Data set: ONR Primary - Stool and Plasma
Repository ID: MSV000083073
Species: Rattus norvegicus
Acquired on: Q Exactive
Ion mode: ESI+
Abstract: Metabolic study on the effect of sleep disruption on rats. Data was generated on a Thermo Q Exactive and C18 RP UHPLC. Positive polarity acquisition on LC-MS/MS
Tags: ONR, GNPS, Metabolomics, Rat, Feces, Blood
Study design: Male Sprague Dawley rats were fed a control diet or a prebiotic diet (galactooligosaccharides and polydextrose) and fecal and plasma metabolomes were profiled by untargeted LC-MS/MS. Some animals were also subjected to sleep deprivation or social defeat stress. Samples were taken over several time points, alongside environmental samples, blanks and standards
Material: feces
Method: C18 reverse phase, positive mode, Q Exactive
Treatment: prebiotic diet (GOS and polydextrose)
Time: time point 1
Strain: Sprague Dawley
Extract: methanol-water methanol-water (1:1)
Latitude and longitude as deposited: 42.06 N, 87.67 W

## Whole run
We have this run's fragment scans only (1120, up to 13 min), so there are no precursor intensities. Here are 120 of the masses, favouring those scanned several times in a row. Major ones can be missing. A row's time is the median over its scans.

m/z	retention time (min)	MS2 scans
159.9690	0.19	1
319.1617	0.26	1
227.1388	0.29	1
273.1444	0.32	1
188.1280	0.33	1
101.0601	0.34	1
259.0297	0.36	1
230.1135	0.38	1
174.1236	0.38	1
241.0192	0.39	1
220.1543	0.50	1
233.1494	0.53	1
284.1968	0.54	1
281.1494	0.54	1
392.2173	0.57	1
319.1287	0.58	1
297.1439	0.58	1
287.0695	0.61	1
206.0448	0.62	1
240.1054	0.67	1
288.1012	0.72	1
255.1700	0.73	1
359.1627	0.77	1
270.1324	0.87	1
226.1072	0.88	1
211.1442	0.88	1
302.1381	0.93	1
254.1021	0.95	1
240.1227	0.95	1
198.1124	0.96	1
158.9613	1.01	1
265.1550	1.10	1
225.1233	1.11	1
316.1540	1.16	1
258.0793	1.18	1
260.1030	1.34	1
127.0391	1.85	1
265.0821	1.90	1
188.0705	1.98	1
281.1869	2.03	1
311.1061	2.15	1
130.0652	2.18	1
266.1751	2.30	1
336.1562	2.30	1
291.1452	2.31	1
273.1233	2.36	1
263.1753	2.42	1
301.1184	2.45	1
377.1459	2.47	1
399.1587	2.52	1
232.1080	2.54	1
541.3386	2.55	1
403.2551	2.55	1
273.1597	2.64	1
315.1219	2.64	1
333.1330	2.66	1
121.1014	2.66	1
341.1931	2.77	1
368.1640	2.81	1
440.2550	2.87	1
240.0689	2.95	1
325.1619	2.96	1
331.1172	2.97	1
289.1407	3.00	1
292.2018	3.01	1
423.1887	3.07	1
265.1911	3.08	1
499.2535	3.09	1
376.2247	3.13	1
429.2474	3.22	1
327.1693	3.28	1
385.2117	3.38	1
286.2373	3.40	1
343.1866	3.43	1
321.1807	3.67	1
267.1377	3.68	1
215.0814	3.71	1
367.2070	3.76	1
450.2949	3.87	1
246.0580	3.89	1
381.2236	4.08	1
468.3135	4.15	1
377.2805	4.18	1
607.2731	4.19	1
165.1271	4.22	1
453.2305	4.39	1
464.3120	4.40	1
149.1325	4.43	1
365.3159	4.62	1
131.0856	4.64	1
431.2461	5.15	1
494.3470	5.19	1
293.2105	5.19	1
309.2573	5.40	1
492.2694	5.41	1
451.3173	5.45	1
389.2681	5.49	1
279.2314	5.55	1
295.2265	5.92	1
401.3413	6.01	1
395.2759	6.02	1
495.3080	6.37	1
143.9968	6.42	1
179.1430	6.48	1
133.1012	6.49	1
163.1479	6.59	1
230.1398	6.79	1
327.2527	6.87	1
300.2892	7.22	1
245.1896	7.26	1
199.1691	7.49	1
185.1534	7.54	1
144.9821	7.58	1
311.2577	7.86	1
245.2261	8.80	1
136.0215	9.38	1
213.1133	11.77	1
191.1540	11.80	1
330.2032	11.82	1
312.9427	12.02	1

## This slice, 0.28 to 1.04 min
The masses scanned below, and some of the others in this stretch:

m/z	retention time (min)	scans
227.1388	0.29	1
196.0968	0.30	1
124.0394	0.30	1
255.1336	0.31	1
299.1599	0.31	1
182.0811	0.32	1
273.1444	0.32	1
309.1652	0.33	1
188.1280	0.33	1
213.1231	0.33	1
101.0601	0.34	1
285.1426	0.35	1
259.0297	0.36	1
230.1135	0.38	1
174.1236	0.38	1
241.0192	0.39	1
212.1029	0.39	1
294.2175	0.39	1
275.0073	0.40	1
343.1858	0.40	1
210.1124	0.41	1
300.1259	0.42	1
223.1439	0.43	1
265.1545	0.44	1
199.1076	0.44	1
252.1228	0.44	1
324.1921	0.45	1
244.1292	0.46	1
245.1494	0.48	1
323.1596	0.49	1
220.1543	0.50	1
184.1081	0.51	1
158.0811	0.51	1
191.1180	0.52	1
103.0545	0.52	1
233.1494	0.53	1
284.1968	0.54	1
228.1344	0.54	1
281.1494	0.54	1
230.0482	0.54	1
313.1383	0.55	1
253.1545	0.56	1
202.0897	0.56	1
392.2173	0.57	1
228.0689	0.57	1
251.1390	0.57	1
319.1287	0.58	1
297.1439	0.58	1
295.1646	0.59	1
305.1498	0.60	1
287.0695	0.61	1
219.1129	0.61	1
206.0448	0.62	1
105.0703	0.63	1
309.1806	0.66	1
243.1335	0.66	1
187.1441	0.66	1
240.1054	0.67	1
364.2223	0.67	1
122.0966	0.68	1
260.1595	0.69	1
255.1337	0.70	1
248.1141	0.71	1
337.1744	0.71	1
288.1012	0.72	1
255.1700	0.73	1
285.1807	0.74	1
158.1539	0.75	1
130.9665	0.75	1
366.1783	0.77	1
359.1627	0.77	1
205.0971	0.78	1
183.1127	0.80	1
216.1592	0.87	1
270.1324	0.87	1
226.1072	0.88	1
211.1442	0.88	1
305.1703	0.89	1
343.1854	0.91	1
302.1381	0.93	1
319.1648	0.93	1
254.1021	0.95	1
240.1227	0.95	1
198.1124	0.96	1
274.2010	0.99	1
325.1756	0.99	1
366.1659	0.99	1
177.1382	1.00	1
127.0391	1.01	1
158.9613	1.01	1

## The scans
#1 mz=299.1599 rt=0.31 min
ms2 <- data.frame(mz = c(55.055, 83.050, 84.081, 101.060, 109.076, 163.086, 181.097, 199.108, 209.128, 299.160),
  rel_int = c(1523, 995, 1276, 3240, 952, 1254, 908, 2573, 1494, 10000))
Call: Level 4: C14H22N2O5 | [M+H]+.
Fragment ions: 55.055 C4H7+; 83.050 C5H7O+; 84.081 C5H10N+; 101.060 C5H9O2+; 109.076 C6H9N2+; 163.086 C9H11N2O+; 181.097 C9H13N2O2+; 199.108 C9H15N2O3+; 209.128 C11H17N2O2+ (loss of C3H6O3); 299.160 C14H23N2O5+ precursor

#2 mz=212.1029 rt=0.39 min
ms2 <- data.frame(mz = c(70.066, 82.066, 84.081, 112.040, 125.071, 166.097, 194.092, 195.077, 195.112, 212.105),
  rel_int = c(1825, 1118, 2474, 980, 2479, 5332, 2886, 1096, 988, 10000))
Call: The ion is C9H14N3O3+.
Fragment ions: 70.066 C4H8N+; 82.066 C5H8N+; 84.081 C5H10N+; 112.040 C5H6NO2+; 125.071 C6H9N2O+ (loss of C3H5NO2); 166.097 C8H12N3O+ (loss of CH2O2); 194.092 C9H12N3O2+ (loss of H2O); 195.077 C9H11N2O3+ (loss of NH3); 212.105 C9H14N3O3+ precursor

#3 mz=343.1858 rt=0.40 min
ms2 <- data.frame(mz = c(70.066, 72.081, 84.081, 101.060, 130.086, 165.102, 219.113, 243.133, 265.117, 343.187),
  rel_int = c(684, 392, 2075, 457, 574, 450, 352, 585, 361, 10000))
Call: Level 4: C16H26N2O6 | [M+H]+.
Fragment ions: 70.066 C4H8N+; 72.081 C4H10N+; 84.081 C5H10N+; 101.060 C5H9O2+; 130.086 C6H12NO2+; 165.102 C9H13N2O+; 243.133 C11H19N2O4+; 343.187 C16H27N2O6+ precursor

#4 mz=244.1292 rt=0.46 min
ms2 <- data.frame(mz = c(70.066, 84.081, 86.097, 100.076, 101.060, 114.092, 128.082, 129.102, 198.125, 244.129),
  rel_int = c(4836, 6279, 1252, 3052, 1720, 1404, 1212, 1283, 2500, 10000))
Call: The ion is C10H18N3O4+.
Fragment ions: 70.066 C4H8N+; 84.081 C5H10N+; 86.097 C5H12N+; 100.076 C5H10NO+; 101.060 C5H9O2+; 114.092 C6H12NO+; 128.082 C5H10N3O+; 129.102 C6H13N2O+; 198.125 C9H16N3O2+ (loss of CH2O2); 244.129 C10H18N3O4+ precursor

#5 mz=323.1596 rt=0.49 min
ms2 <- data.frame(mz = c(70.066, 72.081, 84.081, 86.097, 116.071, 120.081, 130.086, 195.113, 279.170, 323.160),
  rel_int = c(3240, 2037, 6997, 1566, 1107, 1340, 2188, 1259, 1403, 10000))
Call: Tentative composition C16H23N2O5+. Another ion of the same compound would help confirm this.
Fragment ions: 70.066 C4H8N+; 72.081 C4H10N+; 84.081 C5H10N+; 86.097 C5H12N+; 116.071 C5H10NO2+; 120.081 C8H10N+; 130.086 C6H12NO2+; 195.113 C10H15N2O2+; 279.170 C15H23N2O3+ (loss of CO2); 323.160 C16H23N2O5+ precursor

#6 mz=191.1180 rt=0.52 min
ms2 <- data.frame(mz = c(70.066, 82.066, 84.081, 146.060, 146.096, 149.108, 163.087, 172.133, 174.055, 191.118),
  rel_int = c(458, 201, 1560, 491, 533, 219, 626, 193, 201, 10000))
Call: The ion is C11H15N2O+.
Fragment ions: 70.066 C4H8N+; 82.066 C5H8N+; 84.081 C5H10N+; 146.060 C9H8NO+ (loss of C2H7N); 146.096 C10H12N+ (loss of CH3NO); 149.108 C9H13N2+ (loss of C2H2O); 163.087 C9H11N2O+ (loss of C2H4); 191.118 C11H15N2O+ precursor

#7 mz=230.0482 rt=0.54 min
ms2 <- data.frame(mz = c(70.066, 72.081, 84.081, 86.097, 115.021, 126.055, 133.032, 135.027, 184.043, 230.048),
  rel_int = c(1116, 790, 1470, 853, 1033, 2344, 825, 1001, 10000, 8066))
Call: Likely formula C9H11NO4S ([M+H]+, ion C9H12NO4S+).
Chance of each structure for C9H11NO4S [M+H]+: CC1=C(C)C(=O)N(C(CS)C(=O)O)C1=O (in silico) 0.07; CC1=C(O)C(=O)C2(C)SCC(C(=O)O)N12 0.05; none of these 0.88
Fragment ions: 70.066 C4H8N+; 84.081 C5H10N+; 115.021 C5H7OS+; 126.055 C6H8NO2+; 133.032 C5H9O2S+ (loss of C4H3NO2); 135.027 C8H7S+ (loss of CH5NO4); 184.043 C8H10NO2S+ (loss of CH2O2); 230.048 C9H12NO4S+ precursor

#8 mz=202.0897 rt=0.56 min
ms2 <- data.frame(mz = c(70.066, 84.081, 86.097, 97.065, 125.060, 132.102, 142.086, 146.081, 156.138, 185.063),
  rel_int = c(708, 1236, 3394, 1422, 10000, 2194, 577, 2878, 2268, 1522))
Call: The ion is C9H16NO2S+.
Fragment ions: 70.066 C4H8N+; 84.081 C5H10N+; 86.097 C5H12N+; 97.065 C6H9O+; 125.060 C7H9O2+ (loss of C2H7NS); 132.102 C6H14NO2+ (loss of C3H2S); 142.086 C7H12NO2+ (loss of C2H4S); 185.063 C9H13O2S+ (loss of NH3)

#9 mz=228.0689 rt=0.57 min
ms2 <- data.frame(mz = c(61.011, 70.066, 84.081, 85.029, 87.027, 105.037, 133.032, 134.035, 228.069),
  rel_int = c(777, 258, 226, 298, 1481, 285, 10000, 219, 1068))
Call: Tentative composition C10H14NO3S+.
Chance of each structure for C10H14NO3S [M]+: CSCCC(C(=O)O)[n+]1cccc(O)c1 (in silico) 0.17; none of these 0.83
Fragment ions: 61.011 C2H5S+; 87.027 C4H7S+; 133.032 C5H9O2S+ (loss of C5H5NO); 228.069 C10H14NO3S+ precursor

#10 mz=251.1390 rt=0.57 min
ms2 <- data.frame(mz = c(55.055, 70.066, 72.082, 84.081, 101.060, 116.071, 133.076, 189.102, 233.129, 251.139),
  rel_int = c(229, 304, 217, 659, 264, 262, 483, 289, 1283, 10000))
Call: The ion is C13H19N2O3+.
Fragment ions: 55.055 C4H7+; 70.066 C4H8N+; 72.082 C4H10N+; 84.081 C5H10N+; 101.060 C5H9O2+; 116.071 C5H10NO2+; 133.076 C8H9N2+; 189.102 C11H13N2O+ (loss of C2H6O2); 233.129 C13H17N2O2+ (loss of H2O); 251.139 C13H19N2O3+ precursor

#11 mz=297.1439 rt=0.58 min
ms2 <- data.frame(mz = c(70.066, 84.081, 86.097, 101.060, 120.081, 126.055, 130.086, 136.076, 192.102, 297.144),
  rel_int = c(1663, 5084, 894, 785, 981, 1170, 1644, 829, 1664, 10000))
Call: The ion is C14H21N2O5+.
Fragment ions: 70.066 C4H8N+; 84.081 C5H10N+; 86.097 C5H12N+; 101.060 C5H9O2+; 120.081 C8H10N+; 126.055 C6H8NO2+; 130.086 C6H12NO2+; 136.076 C8H10NO+; 192.102 C11H14NO2+; 297.144 C14H21N2O5+ precursor

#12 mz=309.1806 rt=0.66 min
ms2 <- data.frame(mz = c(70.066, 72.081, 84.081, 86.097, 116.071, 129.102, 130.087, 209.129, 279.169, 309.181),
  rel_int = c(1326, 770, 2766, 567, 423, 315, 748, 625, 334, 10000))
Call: The ion is C16H25N2O4+.
Fragment ions: 70.066 C4H8N+; 72.081 C4H10N+; 84.081 C5H10N+; 86.097 C5H12N+; 116.071 C5H10NO2+; 129.102 C6H13N2O+; 130.087 C6H12NO2+; 209.129 C11H17N2O2+; 309.181 C16H25N2O4+ precursor

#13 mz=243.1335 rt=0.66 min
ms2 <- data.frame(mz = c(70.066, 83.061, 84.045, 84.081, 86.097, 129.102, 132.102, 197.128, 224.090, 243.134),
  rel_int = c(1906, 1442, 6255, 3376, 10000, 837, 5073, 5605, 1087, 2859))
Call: The ion is C11H19N2O4+.
Fragment ions: 70.066 C4H8N+; 83.061 C4H7N2+; 84.045 C4H6NO+; 84.081 C5H10N+; 86.097 C5H12N+; 129.102 C6H13N2O+; 132.102 C6H14NO2+; 197.128 C10H17N2O2+ (loss of CH2O2); 243.134 C11H19N2O4+ precursor

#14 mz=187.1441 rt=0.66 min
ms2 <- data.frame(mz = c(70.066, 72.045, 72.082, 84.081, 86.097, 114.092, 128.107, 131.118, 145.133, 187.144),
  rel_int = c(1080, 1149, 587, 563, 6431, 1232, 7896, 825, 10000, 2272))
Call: Likely formula C9H18N2O2 ([M+H]+, ion C9H19N2O2+).
Chance of each structure for C9H18N2O2 [M+H]+: N-(5-acetamidopentyl)acetamide, CC(=O)NCCCCCNC(C)=O 0.14; N-(4-acetamidobutyl)propanamide, CCC(=O)NCCCCNC(C)=O (in silico) 0.05; none of these 0.81
Fragment ions: 70.066 C4H8N+; 72.045 C3H6NO+; 72.082 C4H10N+; 84.081 C5H10N+; 86.097 C5H12N+; 114.092 C6H12NO+ (loss of C3H7NO); 128.107 C7H14NO+ (loss of C2H5NO); 131.118 C6H15N2O+ (loss of C3H4O); 145.133 C7H17N2O+ (loss of C2H2O); 187.144 C9H19N2O2+ precursor

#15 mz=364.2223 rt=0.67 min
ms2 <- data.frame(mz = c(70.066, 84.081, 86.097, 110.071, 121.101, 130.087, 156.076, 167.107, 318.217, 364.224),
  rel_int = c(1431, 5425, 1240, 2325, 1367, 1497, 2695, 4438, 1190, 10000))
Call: Tentative composition C19H30N3O4+.
Fragment ions: 70.066 C4H8N+; 84.081 C5H10N+; 86.097 C5H12N+; 110.071 C5H8N3+; 121.101 C9H13+; 130.087 C6H12NO2+; 156.076 C6H10N3O2+; 167.107 C10H15O2+; 318.217 C18H28N3O2+ (loss of CH2O2); 364.224 C19H30N3O4+ precursor

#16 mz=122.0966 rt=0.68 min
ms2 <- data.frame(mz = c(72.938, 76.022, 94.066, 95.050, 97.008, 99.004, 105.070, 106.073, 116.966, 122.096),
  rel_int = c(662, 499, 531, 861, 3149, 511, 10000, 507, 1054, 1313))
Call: The ion is C8H12N+. Class: Benzene and substituted derivatives.
Fragment ions: 94.066 C6H8N+ (loss of C2H4); 105.070 C8H9+ (loss of NH3); 122.096 C8H12N+ precursor

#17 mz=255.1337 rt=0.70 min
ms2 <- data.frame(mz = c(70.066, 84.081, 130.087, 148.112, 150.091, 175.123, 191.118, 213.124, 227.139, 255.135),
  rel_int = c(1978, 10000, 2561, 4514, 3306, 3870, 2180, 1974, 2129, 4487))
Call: Likely formula C12H18N2O4 ([M+H]+, ion C12H19N2O4+).
Fragment ions: 70.066 C4H8N+; 84.081 C5H10N+; 130.087 C6H12NO2+; 148.112 C10H14N+; 150.091 C9H12NO+; 175.123 C11H15N2+ (loss of CH4O4); 191.118 C11H15N2O+ (loss of CH2O2 + H2O); 213.124 C10H17N2O3+ (loss of C2H2O); 227.139 C11H19N2O3+ (loss of CO); 255.135 C12H19N2O4+ precursor

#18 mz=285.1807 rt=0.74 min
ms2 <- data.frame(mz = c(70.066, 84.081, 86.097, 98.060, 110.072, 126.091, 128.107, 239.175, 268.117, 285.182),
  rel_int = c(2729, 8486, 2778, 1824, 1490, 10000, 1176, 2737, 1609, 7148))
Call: Likely formula C14H24N2O4 ([M+H]+, ion C14H25N2O4+).
Chance of each structure for C14H24N2O4 [M+H]+: CCC(C)C(NC(=O)C1CCCN(C(C)=O)C1)C(=O)O 0.14; none of these 0.86
Fragment ions: 70.066 C4H8N+; 84.081 C5H10N+; 86.097 C5H12N+; 98.060 C5H8NO+; 126.091 C7H12NO+; 128.107 C7H14NO+; 239.175 C13H23N2O2+ (loss of CH2O2); 285.182 C14H25N2O4+ precursor

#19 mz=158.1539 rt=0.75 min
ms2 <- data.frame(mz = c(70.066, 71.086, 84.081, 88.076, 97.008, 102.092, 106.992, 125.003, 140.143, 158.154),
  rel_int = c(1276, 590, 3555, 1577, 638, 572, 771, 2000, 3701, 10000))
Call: Likely formula C9H19NO ([M+H]+, ion C9H20NO+).
Fragment ions: 70.066 C4H8N+ (loss of C5H12O); 71.086 C5H11+ (loss of C4H9NO); 84.081 C5H10N+ (loss of C4H10O); 88.076 C4H10NO+ (loss of C5H10); 102.092 C5H12NO+ (loss of C4H8); 140.143 C9H18N+ (loss of H2O); 158.154 C9H20NO+ precursor

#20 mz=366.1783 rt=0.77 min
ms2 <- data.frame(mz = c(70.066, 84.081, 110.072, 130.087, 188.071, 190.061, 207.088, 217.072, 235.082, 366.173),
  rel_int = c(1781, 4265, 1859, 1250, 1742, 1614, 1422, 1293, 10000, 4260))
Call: The ion is C16H24N5O5+.
Chance of each structure: CCC(C)C(NC(=O)C(Cc1cnc[nH]1)NC(=O)C(N)CC(=O)O)C(=O)O as [M+H-H2O]+ 0.05; C=C(NC=O)C(=O)NC(Cc1cnc[nH]1)C(=O)NC(CC(C)C)C(=O)O as [M+H]+ (in silico) 0.05; none of these 0.90
Fragment ions: 70.066 C4H8N+; 84.081 C5H10N+; 110.072 C5H8N3+; 130.087 C6H12NO2+; 188.071 C11H10NO2+; 190.061 C9H8N3O2+; 207.088 C9H11N4O2+; 217.072 C10H9N4O2+; 235.082 C10H11N4O3+

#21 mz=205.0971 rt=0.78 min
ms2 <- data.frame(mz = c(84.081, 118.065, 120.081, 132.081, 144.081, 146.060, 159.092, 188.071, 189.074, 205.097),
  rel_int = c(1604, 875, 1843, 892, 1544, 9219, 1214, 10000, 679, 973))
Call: Neutral formula C11H12N2O2 ([M+H]+); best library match Tryptophan, SMILES C(=O)(O)C(N)Cc1c[nH]c2ccccc12. Alternative with the same formula: O=C(O)CNCc1c[nH]c2ccccc12.
Fragment ions: 118.065 C8H8N+ (loss of C3H5NO2); 132.081 C9H10N+ (loss of C2H3NO2); 144.081 C10H10N+ (loss of CH3NO2); 146.060 C9H8NO+ (loss of C2H5NO); 159.092 C10H11N2+ (loss of CH2O2); 188.071 C11H10NO2+ (loss of NH3); 205.097 C11H13N2O2+ precursor

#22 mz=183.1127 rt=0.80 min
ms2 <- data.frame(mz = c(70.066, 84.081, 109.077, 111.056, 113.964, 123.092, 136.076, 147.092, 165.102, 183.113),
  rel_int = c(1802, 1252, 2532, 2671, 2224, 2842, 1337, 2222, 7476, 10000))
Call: The ion is C9H15N2O2+.
Fragment ions: 70.066 C4H8N+; 84.081 C5H10N+ (loss of C4H5NO2); 109.077 C6H9N2+ (loss of C3H6O2); 111.056 C5H7N2O+ (loss of C4H8O); 123.092 C7H11N2+ (loss of C2H4O2); 136.076 C8H10NO+ (loss of CH5NO); 147.092 C9H11N2+ (loss of 2 H2O); 165.102 C9H13N2O+ (loss of H2O); 183.113 C9H15N2O2+ precursor

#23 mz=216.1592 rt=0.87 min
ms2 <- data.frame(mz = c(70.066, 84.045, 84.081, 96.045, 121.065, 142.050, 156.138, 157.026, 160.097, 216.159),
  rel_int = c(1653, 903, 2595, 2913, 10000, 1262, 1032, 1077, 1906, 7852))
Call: Likely formula C11H21NO3 ([M+H]+, ion C11H22NO3+).
Chance of each structure for C11H21NO3 [M+H]+: CC(=O)CC(C)NC(CC(C)C)C(=O)O 0.07; CCC=CCCCNC(C(=O)O)C(C)O 0.05; CCC(C)C(NC(C)CC(C)=O)C(=O)O 0.03; none of these 0.85
Fragment ions: 70.066 C4H8N+; 84.045 C4H6NO+; 84.081 C5H10N+; 96.045 C5H6NO+; 121.065 C8H9O+; 156.138 C9H18NO+ (loss of C2H4O2); 160.097 C7H14NO3+ (loss of C4H8); 216.159 C11H22NO3+ precursor

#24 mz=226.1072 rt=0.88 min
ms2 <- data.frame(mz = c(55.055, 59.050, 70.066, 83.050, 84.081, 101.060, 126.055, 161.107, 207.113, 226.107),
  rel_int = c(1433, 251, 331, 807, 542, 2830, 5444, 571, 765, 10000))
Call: Likely formula C11H15NO4 ([M+H]+, ion C11H16NO4+).
Chance of each structure for C11H15NO4 [M+H]+: 5-(3-hydroxy-2-methyl-4-oxo-1-pyridinyl)pentanoic acid, Cc1c(O)c(=O)ccn1CCCCC(=O)O 0.17; Cc1cc(O)cc(=O)n1CCCCC(=O)O (in silico) 0.06; none of these 0.77
Fragment ions: 55.055 C4H7+; 59.050 C3H7O+; 70.066 C4H8N+; 83.050 C5H7O+; 84.081 C5H10N+; 101.060 C5H9O2+; 126.055 C6H8NO2+; 226.107 C11H16NO4+ precursor

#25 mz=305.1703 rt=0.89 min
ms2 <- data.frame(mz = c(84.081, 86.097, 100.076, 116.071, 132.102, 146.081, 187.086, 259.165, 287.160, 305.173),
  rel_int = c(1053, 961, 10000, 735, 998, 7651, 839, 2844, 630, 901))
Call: Likely formula C13H24N2O6 ([M+H]+, ion C13H25N2O6+).
Chance of each structure for C13H24N2O6 [M+H]+: CCC(C)C(NC(=O)C(NC(C)C(=O)O)C(C)O)C(=O)O (in silico) 0.05; CCC(C)C(NC(=O)C(C)NC(C(=O)O)C(C)O)C(=O)O (in silico) 0.05; none of these 0.90
Fragment ions: 84.081 C5H10N+; 86.097 C5H12N+; 100.076 C5H10NO+; 116.071 C5H10NO2+; 132.102 C6H14NO2+; 146.081 C6H12NO3+; 187.086 C11H11N2O+; 259.165 C12H23N2O4+ (loss of CH2O2); 287.160 C13H23N2O5+ (loss of H2O); 305.173 C13H25N2O6+ precursor

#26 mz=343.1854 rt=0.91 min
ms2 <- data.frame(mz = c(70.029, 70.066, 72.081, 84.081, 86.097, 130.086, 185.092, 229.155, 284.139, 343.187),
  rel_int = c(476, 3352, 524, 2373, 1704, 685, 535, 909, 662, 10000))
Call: Candidate ion formulas, none certain: C16H27N2O6+ 0.63. The first would be C16H26N2O6 as [M+H]+. Under C16H27N2O6+: fragment formulas: 229.155 C11H21N2O3+, 185.092 C8H13N2O3+, 130.086 C6H12NO2+, 86.097 C5H12N+, 84.081 C5H10N+, 72.081 C4H10N+, 70.066 C4H8N+, 70.029 C3H4NO+.

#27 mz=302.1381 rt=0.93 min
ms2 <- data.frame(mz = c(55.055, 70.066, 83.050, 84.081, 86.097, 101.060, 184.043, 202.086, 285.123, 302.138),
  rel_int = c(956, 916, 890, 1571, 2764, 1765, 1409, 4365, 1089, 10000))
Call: Tentative composition C17H20NO4+. The call may need more than this one scan.
Chance of each structure for C17H19NO4 [M+H]+: CC(=O)C(=Cc1ccc2c(c1)OCO2)C(=O)N1CCCCC1 (in silico) 0.11; none of these 0.89
Fragment ions: 55.055 C4H7+; 70.066 C4H8N+; 83.050 C5H7O+; 84.081 C5H10N+; 86.097 C5H12N+; 101.060 C5H9O2+; 202.086 C12H12NO2+; 302.138 C17H20NO4+ precursor

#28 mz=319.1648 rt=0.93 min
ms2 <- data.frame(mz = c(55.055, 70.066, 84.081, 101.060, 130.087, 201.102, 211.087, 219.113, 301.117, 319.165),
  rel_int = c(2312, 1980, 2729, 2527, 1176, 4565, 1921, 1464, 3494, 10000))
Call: Tentative composition C17H23N2O4+. The call may need more than this one scan.
Fragment ions: 55.055 C4H7+; 70.066 C4H8N+; 84.081 C5H10N+; 101.060 C5H9O2+; 130.087 C6H12NO2+; 201.102 C12H13N2O+; 219.113 C12H15N2O2+; 319.165 C17H23N2O4+ precursor

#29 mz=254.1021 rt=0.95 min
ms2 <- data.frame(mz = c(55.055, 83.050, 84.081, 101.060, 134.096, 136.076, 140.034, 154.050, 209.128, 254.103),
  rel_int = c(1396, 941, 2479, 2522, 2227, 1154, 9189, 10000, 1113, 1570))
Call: The ion is C12H16NO5+.
Fragment ions: 55.055 C4H7+; 83.050 C5H7O+; 84.081 C5H10N+; 101.060 C5H9O2+; 134.096 C9H12N+; 136.076 C8H10NO+; 140.034 C6H6NO3+; 154.050 C7H8NO3+; 254.103 C12H16NO5+ precursor

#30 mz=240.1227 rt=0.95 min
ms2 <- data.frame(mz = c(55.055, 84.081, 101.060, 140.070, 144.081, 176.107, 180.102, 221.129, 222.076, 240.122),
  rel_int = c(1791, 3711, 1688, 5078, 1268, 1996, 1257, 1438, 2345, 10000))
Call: Likely formula C12H17NO4 ([M+H]+, ion C12H18NO4+).
Fragment ions: 55.055 C4H7+; 84.081 C5H10N+; 101.060 C5H9O2+; 140.070 C7H10NO2+; 144.081 C10H10N+; 176.107 C11H14NO+ (loss of CH2O2 + H2O); 180.102 C10H14NO2+ (loss of C2H4O2); 240.122 C12H18NO4+ precursor

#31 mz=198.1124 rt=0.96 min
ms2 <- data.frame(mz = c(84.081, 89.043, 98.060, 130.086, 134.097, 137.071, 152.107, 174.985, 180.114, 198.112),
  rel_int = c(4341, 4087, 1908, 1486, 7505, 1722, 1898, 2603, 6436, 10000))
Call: Tentative composition C10H16NO3+.
Fragment ions: 84.081 C5H10N+; 98.060 C5H8NO+; 130.086 C6H12NO2+ (loss of C4H4O); 134.097 C9H12N+ (loss of CH2O2 + H2O); 152.107 C9H14NO+ (loss of CH2O2); 198.112 C10H16NO3+ precursor

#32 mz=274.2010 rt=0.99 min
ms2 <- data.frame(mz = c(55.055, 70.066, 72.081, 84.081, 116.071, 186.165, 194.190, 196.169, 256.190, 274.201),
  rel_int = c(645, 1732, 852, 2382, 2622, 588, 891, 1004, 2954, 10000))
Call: The ion is C14H28NO4+.
Chance of each structure for C14H27NO4 [M+H]+: 2-(nonylamino)pentanedioic acid, CCCCCCCCCNC(CCC(=O)O)C(=O)O 0.12; CC1NC(CCCCCC(O)CC(=O)O)CCC1O (in silico) 0.04; none of these 0.84
Fragment ions: 55.055 C4H7+; 70.066 C4H8N+; 72.081 C4H10N+; 84.081 C5H10N+; 116.071 C5H10NO2+; 194.190 C13H24N+ (loss of CH4O4); 196.169 C12H22NO+ (loss of C2H6O3); 256.190 C14H26NO3+ (loss of H2O); 274.201 C14H28NO4+ precursor

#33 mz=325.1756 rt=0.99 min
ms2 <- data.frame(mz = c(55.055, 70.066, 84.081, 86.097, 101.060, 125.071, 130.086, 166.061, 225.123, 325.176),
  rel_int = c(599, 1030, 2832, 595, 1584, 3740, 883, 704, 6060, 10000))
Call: Tentative composition C16H25N2O5+. The call may need more than this one scan.
Fragment ions: 55.055 C4H7+; 70.066 C4H8N+; 84.081 C5H10N+; 86.097 C5H12N+; 101.060 C5H9O2+; 125.071 C6H9N2O+; 130.086 C6H12NO2+; 225.123 C11H17N2O3+; 325.176 C16H25N2O5+ precursor

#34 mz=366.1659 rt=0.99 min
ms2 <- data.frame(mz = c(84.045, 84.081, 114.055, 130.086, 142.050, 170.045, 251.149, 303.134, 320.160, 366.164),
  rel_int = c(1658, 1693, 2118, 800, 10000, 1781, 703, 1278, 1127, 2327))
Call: Candidate ion formulas, none certain: C17H24N3O6+ 0.87. The first would be C17H23N3O6 as [M+H]+. Under C17H24N3O6+: assigned ions: 320.160 C16H22N3O4+, 303.134 C16H19N2O4+, 170.045 C7H8NO4+, 142.050 C6H8NO3+, 130.086 C6H12NO2+, 114.055 C5H8NO2+, 84.081 C5H10N+, 84.045 C4H6NO+.

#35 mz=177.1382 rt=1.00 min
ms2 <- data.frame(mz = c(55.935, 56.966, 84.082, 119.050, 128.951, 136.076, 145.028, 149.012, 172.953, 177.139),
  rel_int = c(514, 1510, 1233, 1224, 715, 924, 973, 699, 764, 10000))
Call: Tentative composition C11H17N2+. Another ion of the same compound would help confirm this.

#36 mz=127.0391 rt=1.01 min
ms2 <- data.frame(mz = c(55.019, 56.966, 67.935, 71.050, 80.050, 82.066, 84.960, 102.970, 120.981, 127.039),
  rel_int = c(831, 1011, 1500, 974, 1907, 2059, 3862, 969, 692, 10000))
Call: The ion is C6H7O3+. A better scan would help confirm this.

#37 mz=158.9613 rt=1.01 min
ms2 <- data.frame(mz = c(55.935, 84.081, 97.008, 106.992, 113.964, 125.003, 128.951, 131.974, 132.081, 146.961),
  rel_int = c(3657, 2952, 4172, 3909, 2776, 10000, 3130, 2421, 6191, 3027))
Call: Likely salt cluster ion. A better scan would help confirm this.

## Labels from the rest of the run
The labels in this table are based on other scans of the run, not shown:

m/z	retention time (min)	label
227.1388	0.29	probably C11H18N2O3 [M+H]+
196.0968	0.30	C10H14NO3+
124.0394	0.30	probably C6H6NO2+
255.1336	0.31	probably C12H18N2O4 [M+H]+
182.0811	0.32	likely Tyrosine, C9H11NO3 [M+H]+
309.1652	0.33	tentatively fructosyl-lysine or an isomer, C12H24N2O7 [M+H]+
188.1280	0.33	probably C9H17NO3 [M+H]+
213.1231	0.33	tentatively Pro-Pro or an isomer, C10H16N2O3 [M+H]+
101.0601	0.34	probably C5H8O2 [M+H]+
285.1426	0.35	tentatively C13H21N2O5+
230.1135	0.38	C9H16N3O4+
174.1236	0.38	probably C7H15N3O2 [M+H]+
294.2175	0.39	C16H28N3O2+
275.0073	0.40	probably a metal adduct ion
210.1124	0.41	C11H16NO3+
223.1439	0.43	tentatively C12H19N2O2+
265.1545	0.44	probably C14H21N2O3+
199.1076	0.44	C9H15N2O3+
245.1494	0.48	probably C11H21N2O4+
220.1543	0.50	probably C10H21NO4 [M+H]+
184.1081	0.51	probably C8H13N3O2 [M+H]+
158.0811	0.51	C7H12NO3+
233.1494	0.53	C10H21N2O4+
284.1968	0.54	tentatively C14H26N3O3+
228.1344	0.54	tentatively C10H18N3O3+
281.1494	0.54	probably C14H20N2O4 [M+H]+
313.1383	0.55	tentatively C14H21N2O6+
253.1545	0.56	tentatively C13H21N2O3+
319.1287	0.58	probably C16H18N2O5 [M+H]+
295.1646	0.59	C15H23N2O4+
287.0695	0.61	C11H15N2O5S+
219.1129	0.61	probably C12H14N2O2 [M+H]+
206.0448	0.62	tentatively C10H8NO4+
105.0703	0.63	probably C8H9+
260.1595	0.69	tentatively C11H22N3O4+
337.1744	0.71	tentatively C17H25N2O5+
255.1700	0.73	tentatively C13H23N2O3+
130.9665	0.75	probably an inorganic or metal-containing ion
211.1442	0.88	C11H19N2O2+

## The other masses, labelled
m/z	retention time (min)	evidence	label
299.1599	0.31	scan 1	probably C14H22N2O5 [M+H]+
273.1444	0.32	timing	probably [M+H-2H2O]+ of the molecule that gives 309.1652 (tentatively fructosyl-lysine or an isomer)
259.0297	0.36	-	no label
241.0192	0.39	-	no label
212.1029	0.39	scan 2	C9H14N3O3+
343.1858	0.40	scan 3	probably C16H26N2O6 [M+H]+
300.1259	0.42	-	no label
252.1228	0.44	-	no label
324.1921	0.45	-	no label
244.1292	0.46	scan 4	C10H18N3O4+
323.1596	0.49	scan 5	tentatively C16H23N2O5+
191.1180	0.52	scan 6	C11H15N2O+
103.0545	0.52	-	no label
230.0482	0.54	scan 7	probably C9H11NO4S [M+H]+
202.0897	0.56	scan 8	C9H16NO2S+
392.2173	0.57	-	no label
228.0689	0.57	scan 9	tentatively C10H14NO3S+
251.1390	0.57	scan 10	C13H19N2O3+
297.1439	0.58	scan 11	C14H21N2O5+
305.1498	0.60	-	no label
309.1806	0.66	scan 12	C16H25N2O4+
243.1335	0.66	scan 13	C11H19N2O4+
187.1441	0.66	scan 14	probably C9H18N2O2 [M+H]+
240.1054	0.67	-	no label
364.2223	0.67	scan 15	tentatively C19H30N3O4+
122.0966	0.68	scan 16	C8H12N+
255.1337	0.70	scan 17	probably C12H18N2O4 [M+H]+
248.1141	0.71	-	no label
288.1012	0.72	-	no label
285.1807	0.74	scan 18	probably C14H24N2O4 [M+H]+
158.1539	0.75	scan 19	probably C9H19NO [M+H]+
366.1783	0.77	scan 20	C16H24N5O5+
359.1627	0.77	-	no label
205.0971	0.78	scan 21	putatively Tryptophan or an isomer, C11H12N2O2 [M+H]+
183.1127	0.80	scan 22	C9H15N2O2+
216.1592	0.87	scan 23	probably C11H21NO3 [M+H]+
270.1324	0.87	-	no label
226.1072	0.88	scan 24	probably C11H15NO4 [M+H]+
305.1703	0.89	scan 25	probably C13H24N2O6 [M+H]+
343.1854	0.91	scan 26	no label
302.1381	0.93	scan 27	tentatively C17H20NO4+
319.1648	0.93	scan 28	tentatively C17H23N2O4+
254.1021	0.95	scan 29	C12H16NO5+
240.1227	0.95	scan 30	probably C12H17NO4 [M+H]+
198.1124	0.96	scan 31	tentatively C10H16NO3+
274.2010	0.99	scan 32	C14H28NO4+
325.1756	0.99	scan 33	tentatively C16H25N2O5+
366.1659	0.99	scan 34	no label
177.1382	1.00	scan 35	tentatively C11H17N2+
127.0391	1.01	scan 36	probably C6H7O3+
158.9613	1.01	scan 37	probably a salt cluster ion

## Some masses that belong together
- At 0.33 min, 2 masses probably come from one molecule, tentatively fructosyl-lysine or an isomer (C12H24N2O7): 309.1652 [M+H]+ and 273.1444 [M+H-2H2O]+.